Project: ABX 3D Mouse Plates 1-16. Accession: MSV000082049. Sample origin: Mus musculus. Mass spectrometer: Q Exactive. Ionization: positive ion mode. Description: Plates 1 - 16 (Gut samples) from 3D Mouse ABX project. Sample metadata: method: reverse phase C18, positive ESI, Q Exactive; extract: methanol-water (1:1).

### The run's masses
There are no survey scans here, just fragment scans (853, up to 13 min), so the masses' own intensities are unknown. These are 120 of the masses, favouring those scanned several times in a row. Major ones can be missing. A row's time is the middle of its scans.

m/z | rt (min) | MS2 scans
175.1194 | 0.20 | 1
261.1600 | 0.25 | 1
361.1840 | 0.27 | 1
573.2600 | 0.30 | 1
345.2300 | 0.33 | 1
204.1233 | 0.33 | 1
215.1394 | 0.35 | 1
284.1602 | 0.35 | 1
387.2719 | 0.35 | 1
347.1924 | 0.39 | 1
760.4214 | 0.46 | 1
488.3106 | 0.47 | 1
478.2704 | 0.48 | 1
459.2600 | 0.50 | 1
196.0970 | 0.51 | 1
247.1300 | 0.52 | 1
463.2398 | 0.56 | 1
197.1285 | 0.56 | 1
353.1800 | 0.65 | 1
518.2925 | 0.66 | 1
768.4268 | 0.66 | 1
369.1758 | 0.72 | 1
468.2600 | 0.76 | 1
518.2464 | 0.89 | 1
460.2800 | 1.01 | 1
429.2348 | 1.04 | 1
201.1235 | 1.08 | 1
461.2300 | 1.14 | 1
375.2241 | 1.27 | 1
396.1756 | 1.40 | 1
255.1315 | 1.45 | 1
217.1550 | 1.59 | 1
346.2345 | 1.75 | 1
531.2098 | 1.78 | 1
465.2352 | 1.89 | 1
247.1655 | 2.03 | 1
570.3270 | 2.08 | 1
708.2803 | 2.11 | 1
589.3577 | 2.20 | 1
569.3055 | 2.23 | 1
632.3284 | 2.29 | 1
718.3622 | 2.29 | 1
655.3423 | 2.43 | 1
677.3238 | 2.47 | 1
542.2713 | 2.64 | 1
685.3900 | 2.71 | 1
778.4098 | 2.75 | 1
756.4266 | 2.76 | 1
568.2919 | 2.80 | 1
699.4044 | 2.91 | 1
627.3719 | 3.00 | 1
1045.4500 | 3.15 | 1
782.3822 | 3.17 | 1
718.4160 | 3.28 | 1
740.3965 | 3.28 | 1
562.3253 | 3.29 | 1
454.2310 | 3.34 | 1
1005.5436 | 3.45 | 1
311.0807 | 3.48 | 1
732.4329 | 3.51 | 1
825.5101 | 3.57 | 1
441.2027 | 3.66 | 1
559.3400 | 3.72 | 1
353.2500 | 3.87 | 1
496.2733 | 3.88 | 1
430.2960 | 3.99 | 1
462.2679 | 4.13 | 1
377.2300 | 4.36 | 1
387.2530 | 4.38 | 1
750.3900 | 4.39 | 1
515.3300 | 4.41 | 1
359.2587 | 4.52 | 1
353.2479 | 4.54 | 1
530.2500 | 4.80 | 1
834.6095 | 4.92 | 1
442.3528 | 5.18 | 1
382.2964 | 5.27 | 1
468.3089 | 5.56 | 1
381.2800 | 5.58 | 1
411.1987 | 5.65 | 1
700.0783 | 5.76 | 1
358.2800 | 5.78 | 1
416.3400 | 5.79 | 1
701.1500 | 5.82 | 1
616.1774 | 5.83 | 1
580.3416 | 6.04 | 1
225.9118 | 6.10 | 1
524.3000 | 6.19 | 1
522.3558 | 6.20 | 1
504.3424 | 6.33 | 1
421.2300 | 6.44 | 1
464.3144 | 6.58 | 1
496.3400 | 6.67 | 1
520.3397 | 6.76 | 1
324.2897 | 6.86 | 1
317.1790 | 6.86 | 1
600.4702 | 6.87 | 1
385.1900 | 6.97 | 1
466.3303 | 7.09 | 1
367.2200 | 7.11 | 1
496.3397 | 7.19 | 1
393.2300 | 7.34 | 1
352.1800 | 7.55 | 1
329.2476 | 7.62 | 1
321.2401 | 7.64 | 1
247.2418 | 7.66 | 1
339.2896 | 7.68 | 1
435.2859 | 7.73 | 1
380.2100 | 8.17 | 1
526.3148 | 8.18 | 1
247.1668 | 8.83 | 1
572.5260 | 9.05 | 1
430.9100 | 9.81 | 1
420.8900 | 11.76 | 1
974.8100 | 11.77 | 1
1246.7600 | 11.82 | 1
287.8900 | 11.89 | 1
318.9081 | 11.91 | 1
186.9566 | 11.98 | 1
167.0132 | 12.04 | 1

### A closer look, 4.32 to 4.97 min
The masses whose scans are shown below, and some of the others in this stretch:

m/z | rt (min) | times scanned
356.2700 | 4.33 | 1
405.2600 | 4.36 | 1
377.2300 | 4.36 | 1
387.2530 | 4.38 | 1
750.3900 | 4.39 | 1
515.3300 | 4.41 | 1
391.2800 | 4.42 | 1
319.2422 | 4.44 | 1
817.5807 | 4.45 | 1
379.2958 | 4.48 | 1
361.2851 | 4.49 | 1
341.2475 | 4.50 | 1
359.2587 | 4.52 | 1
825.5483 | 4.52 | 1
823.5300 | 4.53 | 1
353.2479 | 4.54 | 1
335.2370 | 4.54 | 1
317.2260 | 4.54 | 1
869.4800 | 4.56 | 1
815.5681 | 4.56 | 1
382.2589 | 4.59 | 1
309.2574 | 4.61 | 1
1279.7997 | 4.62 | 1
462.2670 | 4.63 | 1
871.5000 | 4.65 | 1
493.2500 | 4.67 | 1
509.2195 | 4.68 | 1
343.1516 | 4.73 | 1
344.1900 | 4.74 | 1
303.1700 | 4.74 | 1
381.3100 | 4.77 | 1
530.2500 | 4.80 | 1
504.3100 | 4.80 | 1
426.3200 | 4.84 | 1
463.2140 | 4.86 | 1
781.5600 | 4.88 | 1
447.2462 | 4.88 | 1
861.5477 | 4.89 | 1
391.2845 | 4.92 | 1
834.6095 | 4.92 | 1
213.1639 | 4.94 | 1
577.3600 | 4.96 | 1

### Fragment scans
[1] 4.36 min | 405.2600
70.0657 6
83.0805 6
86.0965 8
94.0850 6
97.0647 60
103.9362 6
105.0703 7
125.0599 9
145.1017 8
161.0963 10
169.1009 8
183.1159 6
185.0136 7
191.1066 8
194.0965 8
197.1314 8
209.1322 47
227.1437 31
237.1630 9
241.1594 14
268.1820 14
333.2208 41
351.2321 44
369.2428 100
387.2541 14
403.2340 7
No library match. Formula: undetermined. Small ions: 169.1009 C13H13+, 145.1017 C11H13+, 125.0599 C7H9O2+, 105.0703 C8H9+, 86.0965 C5H12N+, 70.0657 C4H8N+.

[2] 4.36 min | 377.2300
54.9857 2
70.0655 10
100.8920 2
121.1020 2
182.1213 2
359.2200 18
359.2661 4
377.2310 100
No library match. Formula: undetermined. Losses from the precursor: H2O to 359.2200. Small ions: 121.1020 C9H13+, 70.0655 C4H8N+.

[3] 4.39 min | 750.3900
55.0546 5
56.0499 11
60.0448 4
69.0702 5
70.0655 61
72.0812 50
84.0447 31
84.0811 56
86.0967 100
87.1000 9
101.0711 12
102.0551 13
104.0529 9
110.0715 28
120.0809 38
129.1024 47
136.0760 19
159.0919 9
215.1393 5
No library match. Tentative formulas, best first: C48H52N3O5+ 0.08. Small ions: 159.0919 C10H11N2+, 136.0760 C8H10NO+, 129.1024 C6H13N2O+, 120.0809 C8H10N+, 110.0715 C5H8N3+, 102.0551 C4H8NO2+, 101.0711 C4H9N2O+, 86.0967 C5H12N+, 84.0811 C5H10N+, 84.0447 C4H6NO+, 72.0812 C4H10N+, 70.0655 C4H8N+, 56.0499 C3H6N+, 55.0546 C4H7+.

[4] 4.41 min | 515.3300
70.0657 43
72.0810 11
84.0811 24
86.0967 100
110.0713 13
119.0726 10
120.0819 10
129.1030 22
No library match. Formula: undetermined. Small ions: 129.1030 C6H13N2O+, 110.0713 C5H8N3+, 86.0967 C5H12N+, 84.0811 C5H10N+, 72.0810 C4H10N+, 70.0657 C4H8N+.

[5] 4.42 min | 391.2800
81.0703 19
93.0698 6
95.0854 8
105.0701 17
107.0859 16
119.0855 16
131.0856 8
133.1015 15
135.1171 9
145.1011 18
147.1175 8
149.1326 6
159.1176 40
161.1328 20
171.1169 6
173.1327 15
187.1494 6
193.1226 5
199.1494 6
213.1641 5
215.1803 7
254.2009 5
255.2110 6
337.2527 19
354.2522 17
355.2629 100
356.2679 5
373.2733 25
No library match. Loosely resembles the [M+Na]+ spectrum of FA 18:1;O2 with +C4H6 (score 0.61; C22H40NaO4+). Formula: undetermined. Small ions: 173.1327 C13H17+, 171.1169 C13H15+, 161.1328 C12H17+, 159.1176 C12H15+, 149.1326 C11H17+, 147.1175 C11H15+, 145.1011 C11H13+, 135.1171 C10H15+, 133.1015 C10H13+, 131.0856 C10H11+, 119.0855 C9H11+, 107.0859 C8H11+, 105.0701 C8H9+, 95.0854 C7H11+, 93.0698 C7H9+, 81.0703 C6H9+.

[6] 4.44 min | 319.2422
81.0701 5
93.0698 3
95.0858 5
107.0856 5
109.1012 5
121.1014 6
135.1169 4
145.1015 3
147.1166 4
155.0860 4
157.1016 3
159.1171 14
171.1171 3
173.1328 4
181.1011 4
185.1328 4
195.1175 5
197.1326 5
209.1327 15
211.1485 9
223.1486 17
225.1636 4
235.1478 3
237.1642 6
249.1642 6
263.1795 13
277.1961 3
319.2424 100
Best ion formula, uncertain: C24H31+. A better scan would help confirm this.
Peak formulas, by exact mass:
- 319.2424 C24H31+ precursor
- 277.1961 C21H25+ loss of C3H6
- 263.1795 C20H23+ loss of C4H8
- 249.1642 C19H21+ loss of C5H10
- 237.1642 C18H21+ loss of C6H10
- 235.1478 C18H19+ loss of C6H12
- 225.1636 C17H21+ loss of C7H10
- 223.1486 C17H19+ loss of C7H12
- 211.1485 C16H19+
- 209.1327 C16H17+
- 197.1326 C15H17+
- 195.1175 C15H15+
- 185.1328 C14H17+
- 181.1011 C14H13+
- 173.1328 C13H17+
- 171.1171 C13H15+
- 159.1171 C12H15+
- 157.1016 C12H13+
- 155.0860 C12H11+
- 147.1166 C11H15+
- 145.1015 C11H13+
- 135.1169 C10H15+
- 121.1014 C9H13+
- 109.1012 C8H13+
- 107.0856 C8H11+
- 95.0858 C7H11+
- 93.0698 C7H9+
- 81.0701 C6H9+

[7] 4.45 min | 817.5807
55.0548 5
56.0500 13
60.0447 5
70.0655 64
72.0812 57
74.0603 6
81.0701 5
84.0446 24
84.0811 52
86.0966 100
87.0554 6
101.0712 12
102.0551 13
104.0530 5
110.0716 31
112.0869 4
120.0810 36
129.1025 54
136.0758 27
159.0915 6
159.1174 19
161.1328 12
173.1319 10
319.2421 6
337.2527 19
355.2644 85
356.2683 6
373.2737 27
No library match. Formula: undetermined. Small ions: 161.1328 C12H17+, 159.1174 C12H15+, 159.0915 C10H11N2+, 136.0758 C8H10NO+, 129.1025 C6H13N2O+, 120.0810 C8H10N+, 110.0716 C5H8N3+, 102.0551 C4H8NO2+, 101.0712 C4H9N2O+, 87.0554 C3H7N2O+, 86.0966 C5H12N+, 84.0811 C5H10N+, 84.0446 C4H6NO+, 81.0701 C6H9+, 74.0603 C3H8NO+, 72.0812 C4H10N+, 70.0655 C4H8N+, 60.0447 C2H6NO+, 56.0500 C3H6N+, 55.0548 C4H7+.

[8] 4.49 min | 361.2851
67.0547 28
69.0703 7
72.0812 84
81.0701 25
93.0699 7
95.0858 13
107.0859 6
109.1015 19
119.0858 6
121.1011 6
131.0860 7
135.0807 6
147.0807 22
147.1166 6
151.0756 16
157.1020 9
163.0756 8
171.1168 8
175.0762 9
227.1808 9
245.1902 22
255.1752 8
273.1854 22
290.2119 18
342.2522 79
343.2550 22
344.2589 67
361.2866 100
Best ion formula, uncertain: C22H37N2O2+.
Peak formulas, by exact mass:
- 361.2866 C22H37N2O2+ precursor
- 344.2589 C22H34NO2+ loss of NH3
- 290.2119 C18H28NO2+ loss of C4H9N
- 273.1854 C18H25O2+ loss of C4H12N2
- 245.1902 C17H25O+
- 227.1808 C17H23+
- 175.0762 C11H11O2+
- 171.1168 C13H15+
- 163.0756 C10H11O2+
- 157.1020 C12H13+
- 151.0756 C9H11O2+
- 147.1166 C11H15+
- 147.0807 C10H11O+
- 135.0807 C9H11O+
- 131.0860 C10H11+
- 121.1011 C9H13+
- 119.0858 C9H11+
- 109.1015 C8H13+
- 107.0859 C8H11+
- 95.0858 C7H11+
- 93.0699 C7H9+
- 81.0701 C6H9+
- 72.0812 C4H10N+
- 69.0703 C5H9+
- 67.0547 C5H7+

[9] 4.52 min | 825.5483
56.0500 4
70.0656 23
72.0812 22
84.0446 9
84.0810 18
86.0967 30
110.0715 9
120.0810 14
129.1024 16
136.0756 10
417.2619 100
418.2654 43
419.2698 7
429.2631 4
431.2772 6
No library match. Formula: undetermined. Small ions: 129.1024 C6H13N2O+, 120.0810 C8H10N+, 110.0715 C5H8N3+, 86.0967 C5H12N+, 84.0810 C5H10N+, 84.0446 C4H6NO+, 72.0812 C4H10N+, 70.0656 C4H8N+.

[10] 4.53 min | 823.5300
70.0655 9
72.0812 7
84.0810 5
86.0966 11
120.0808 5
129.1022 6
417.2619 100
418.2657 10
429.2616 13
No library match. Formula: undetermined. Small ions: 129.1022 C6H13N2O+, 86.0966 C5H12N+, 72.0812 C4H10N+, 70.0655 C4H8N+.

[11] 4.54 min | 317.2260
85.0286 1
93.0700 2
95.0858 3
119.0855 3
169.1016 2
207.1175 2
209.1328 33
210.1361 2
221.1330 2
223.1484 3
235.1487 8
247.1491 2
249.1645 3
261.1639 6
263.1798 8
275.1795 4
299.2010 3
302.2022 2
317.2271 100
Best ion formula, uncertain: C24H29+.
Peak formulas, by exact mass:
- 317.2271 C24H29+ precursor
- 275.1795 C21H23+ loss of C3H6
- 263.1798 C20H23+ loss of C4H6
- 261.1639 C20H21+ loss of C4H8
- 249.1645 C19H21+ loss of C5H8
- 247.1491 C19H19+ loss of C5H10
- 235.1487 C18H19+ loss of C6H10
- 223.1484 C17H19+ loss of C7H10
- 221.1330 C17H17+ loss of C7H12
- 209.1328 C16H17+
- 207.1175 C16H15+
- 169.1016 C13H13+
- 119.0855 C9H11+
- 95.0858 C7H11+
- 93.0700 C7H9+

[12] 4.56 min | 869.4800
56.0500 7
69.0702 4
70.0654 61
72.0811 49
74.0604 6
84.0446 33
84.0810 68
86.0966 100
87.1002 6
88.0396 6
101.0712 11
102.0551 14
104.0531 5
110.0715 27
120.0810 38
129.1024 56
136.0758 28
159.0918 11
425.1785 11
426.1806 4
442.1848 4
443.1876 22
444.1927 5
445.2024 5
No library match. Formula: undetermined. Small ions: 159.0918 C10H11N2+, 136.0758 C8H10NO+, 129.1024 C6H13N2O+, 120.0810 C8H10N+, 110.0715 C5H8N3+, 102.0551 C4H8NO2+, 101.0712 C4H9N2O+, 88.0396 C3H6NO2+, 86.0966 C5H12N+, 84.0810 C5H10N+, 84.0446 C4H6NO+, 74.0604 C3H8NO+, 72.0811 C4H10N+, 70.0654 C4H8N+, 56.0500 C3H6N+.

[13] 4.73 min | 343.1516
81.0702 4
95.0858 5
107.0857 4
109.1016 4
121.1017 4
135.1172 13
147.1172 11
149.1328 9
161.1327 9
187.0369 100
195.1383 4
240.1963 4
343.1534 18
Ion C18H24NaO5+, likely [M+Na]+ of C18H24O5; structure open.
Peak formulas, by exact mass:
- 343.1534 C18H24NaO5+ precursor
- 195.1383 C12H19O2+
- 187.0369 C9H8NaO3+
- 161.1327 C12H17+
- 149.1328 C11H17+
- 147.1172 C11H15+
- 135.1172 C10H15+
- 121.1017 C9H13+
- 109.1016 C8H13+
- 107.0857 C8H11+
- 95.0858 C7H11+
- 81.0702 C6H9+

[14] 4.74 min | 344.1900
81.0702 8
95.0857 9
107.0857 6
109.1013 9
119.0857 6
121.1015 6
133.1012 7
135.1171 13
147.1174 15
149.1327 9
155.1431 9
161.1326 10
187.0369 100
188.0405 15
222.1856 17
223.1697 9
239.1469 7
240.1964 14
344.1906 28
Composition C17H30NO4S+; not identified further. A better scan would help confirm this.

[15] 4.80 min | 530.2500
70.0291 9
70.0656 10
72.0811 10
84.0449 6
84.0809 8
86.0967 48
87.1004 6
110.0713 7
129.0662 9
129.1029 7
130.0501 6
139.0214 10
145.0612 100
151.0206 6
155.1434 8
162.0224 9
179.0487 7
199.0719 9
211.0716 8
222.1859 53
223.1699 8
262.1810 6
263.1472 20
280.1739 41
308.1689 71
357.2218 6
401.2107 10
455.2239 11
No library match. Formula: undetermined. Small ions: 155.1434 C10H19O+, 145.0612 C5H9N2O3+, 130.0501 C5H8NO3+, 129.1029 C6H13N2O+, 129.0662 C5H9N2O2+, 110.0713 C5H8N3+, 86.0967 C5H12N+, 84.0809 C5H10N+, 84.0449 C4H6NO+, 72.0811 C4H10N+, 70.0656 C4H8N+, 70.0291 C3H4NO+.

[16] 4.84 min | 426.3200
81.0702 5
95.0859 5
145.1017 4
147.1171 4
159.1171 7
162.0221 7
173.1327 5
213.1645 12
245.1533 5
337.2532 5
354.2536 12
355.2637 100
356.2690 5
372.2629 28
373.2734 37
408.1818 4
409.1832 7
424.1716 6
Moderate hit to cholic acid, CC(CCC(=O)O)C1CCC2C3C(O)CC4CC(O)CCC4(C)C3CC(O)C12C; C24H40O5 as [M+NH4]+. The formula is firmer than the structure.
Peak formulas, by exact mass:
- 373.2734 C24H37O3+ loss of 2 H2O + NH3
- 355.2637 C24H35O2+
- 337.2532 C24H33O+
- 213.1645 C16H21+
- 173.1327 C13H17+
- 159.1171 C12H15+
- 147.1171 C11H15+
- 145.1017 C11H13+
- 95.0859 C7H11+
- 81.0702 C6H9+

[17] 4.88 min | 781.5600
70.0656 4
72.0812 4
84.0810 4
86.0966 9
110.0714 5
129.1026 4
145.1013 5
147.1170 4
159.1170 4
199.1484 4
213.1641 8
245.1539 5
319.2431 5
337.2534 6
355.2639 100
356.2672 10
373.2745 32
Composition C48H77O8+; not identified further. Class: Steroids and steroid derivatives.
Peak formulas, by exact mass:
- 373.2745 C24H37O3+
- 355.2639 C24H35O2+
- 337.2534 C24H33O+
- 319.2431 C24H31+
- 245.1539 C16H21O2+
- 213.1641 C16H21+
- 199.1484 C15H19+
- 159.1170 C12H15+
- 147.1170 C11H15+
- 145.1013 C11H13+

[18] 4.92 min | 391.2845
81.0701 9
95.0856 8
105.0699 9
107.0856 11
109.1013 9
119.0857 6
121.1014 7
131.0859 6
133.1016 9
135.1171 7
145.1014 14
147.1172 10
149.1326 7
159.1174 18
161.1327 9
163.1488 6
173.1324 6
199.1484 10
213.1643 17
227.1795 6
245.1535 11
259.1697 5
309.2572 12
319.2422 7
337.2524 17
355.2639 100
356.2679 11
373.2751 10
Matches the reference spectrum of cholic acid. Formula C24H40O5, ion [M+H-H2O]+, structure CC(CCC(=O)O)C1CCC2C3C(O)CC4CC(O)CCC4(C)C3CC(O)C12C. Alternative with the same formula: 1,3,12-Trihydroxycholan-24-oic acid (CC(CCC(=O)O)C1CCC2C3CCC4CC(O)CC(O)C4(C)C3CC(O)C12C).
Peak formulas, by exact mass:
- 373.2751 C24H37O3+ loss of H2O
- 355.2639 C24H35O2+ loss of 2 H2O
- 337.2524 C24H33O+ loss of 3 H2O
- 319.2422 C24H31+
- 309.2572 C23H33+
- 259.1697 C17H23O2+
- 245.1535 C16H21O2+
- 227.1795 C17H23+
- 213.1643 C16H21+
- 199.1484 C15H19+
- 173.1324 C13H17+
- 163.1488 C12H19+
- 161.1327 C12H17+
- 159.1174 C12H15+
- 149.1326 C11H17+
- 147.1172 C11H15+
- 145.1014 C11H13+
- 135.1171 C10H15+
- 133.1016 C10H13+
- 131.0859 C10H11+
- 121.1014 C9H13+
- 119.0857 C9H11+
- 109.1013 C8H13+
- 107.0856 C8H11+
- 105.0699 C8H9+
- 95.0856 C7H11+
- 81.0701 C6H9+

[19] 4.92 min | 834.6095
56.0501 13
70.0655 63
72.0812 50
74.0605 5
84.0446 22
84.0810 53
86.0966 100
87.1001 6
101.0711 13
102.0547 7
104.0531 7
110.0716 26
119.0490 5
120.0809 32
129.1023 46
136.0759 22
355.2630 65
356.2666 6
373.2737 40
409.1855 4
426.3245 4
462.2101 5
Comes out with scan 18, and the two masses fit one molecule, C24H40O5, as [M+H-H2O]+ there and [2M+NH4]+ here. The ion is then C48H84NO10+.
Peak formulas, by exact mass:
- 409.1855 C21H29O8+
- 373.2737 C24H37O3+
- 355.2630 C24H35O2+
- 136.0759 C8H10NO+
- 120.0809 C8H10N+
- 119.0490 C8H7O+
- 102.0547 C4H8NO2+
- 86.0966 C5H12N+
- 84.0810 C5H10N+
- 84.0446 C4H6NO+
- 74.0605 C3H8NO+
- 72.0812 C4H10N+
- 70.0655 C4H8N+
- 56.0501 C3H6N+

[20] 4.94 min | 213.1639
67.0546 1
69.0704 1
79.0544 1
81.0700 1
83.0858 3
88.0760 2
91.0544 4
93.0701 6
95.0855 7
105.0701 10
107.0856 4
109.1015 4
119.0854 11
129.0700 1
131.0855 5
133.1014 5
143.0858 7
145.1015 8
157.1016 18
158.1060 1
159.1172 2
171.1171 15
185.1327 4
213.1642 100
Composition C16H21+; not identified further.
Peak formulas, by exact mass:
- 213.1642 C16H21+ precursor
- 185.1327 C14H17+ loss of C2H4
- 171.1171 C13H15+ loss of C3H6
- 159.1172 C12H15+ loss of C4H6
- 157.1016 C12H13+ loss of C4H8
- 145.1015 C11H13+ loss of C5H8
- 143.0858 C11H11+ loss of C5H10
- 133.1014 C10H13+ loss of C6H8
- 131.0855 C10H11+ loss of C6H10
- 129.0700 C10H9+ loss of C6H12
- 119.0854 C9H11+ loss of C7H10
- 109.1015 C8H13+
- 107.0856 C8H11+
- 105.0701 C8H9+
- 95.0855 C7H11+
- 93.0701 C7H9+
- 91.0544 C7H7+
- 83.0858 C6H11+
- 81.0700 C6H9+
- 79.0544 C6H7+
- 69.0704 C5H9+
- 67.0546 C5H7+

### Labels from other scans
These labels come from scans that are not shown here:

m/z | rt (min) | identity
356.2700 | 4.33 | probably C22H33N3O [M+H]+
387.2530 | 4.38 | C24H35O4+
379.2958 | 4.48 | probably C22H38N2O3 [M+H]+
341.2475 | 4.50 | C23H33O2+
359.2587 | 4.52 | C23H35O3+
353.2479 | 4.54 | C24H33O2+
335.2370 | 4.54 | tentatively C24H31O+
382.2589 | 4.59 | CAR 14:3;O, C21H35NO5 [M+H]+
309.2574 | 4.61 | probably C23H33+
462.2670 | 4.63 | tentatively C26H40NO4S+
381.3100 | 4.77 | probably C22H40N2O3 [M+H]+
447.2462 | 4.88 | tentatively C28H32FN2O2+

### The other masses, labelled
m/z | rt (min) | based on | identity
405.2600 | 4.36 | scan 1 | unassigned
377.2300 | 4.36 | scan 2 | unassigned
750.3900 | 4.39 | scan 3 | unassigned
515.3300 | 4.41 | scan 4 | unassigned
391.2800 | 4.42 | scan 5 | unassigned
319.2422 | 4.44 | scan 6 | tentatively C24H31+
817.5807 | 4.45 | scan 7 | unassigned
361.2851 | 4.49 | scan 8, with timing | probably [M+H-H2O]+ of the molecule that gives 379.2958 (C22H38N2O3)
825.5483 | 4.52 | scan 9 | unassigned
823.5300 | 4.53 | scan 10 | unassigned
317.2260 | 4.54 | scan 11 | tentatively C24H29+
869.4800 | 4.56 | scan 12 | unassigned
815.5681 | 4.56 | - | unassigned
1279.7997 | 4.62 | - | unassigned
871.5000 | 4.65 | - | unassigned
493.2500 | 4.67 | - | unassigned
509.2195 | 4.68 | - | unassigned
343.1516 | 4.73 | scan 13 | probably C18H24O5 [M+Na]+
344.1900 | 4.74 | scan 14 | probably C17H30NO4S+
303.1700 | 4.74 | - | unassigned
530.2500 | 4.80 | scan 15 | unassigned
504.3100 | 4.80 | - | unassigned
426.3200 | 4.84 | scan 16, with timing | probably [M+NH4]+ of the molecule that gives 391.2845 (putatively cholic acid or an isomer)
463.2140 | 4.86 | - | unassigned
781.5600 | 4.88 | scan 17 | C48H77O8+
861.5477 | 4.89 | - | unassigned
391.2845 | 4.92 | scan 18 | putatively cholic acid or an isomer, C24H40O5 [M+H-H2O]+
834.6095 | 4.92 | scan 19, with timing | probably [2M+NH4]+ of the molecule that gives 391.2845 (putatively cholic acid or an isomer)
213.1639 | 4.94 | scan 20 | C16H21+
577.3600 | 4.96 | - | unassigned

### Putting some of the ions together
- At 4.48 min, 2 masses probably come from one molecule, C22H38N2O3: 379.2958 [M+H]+ and 361.2851 [M+H-H2O]+.
- At 4.92 min, 3 masses probably come from one molecule, putatively cholic acid or an isomer (C24H40O5): 391.2845 [M+H-H2O]+, 426.3200 [M+NH4]+ and 834.6095 [2M+NH4]+.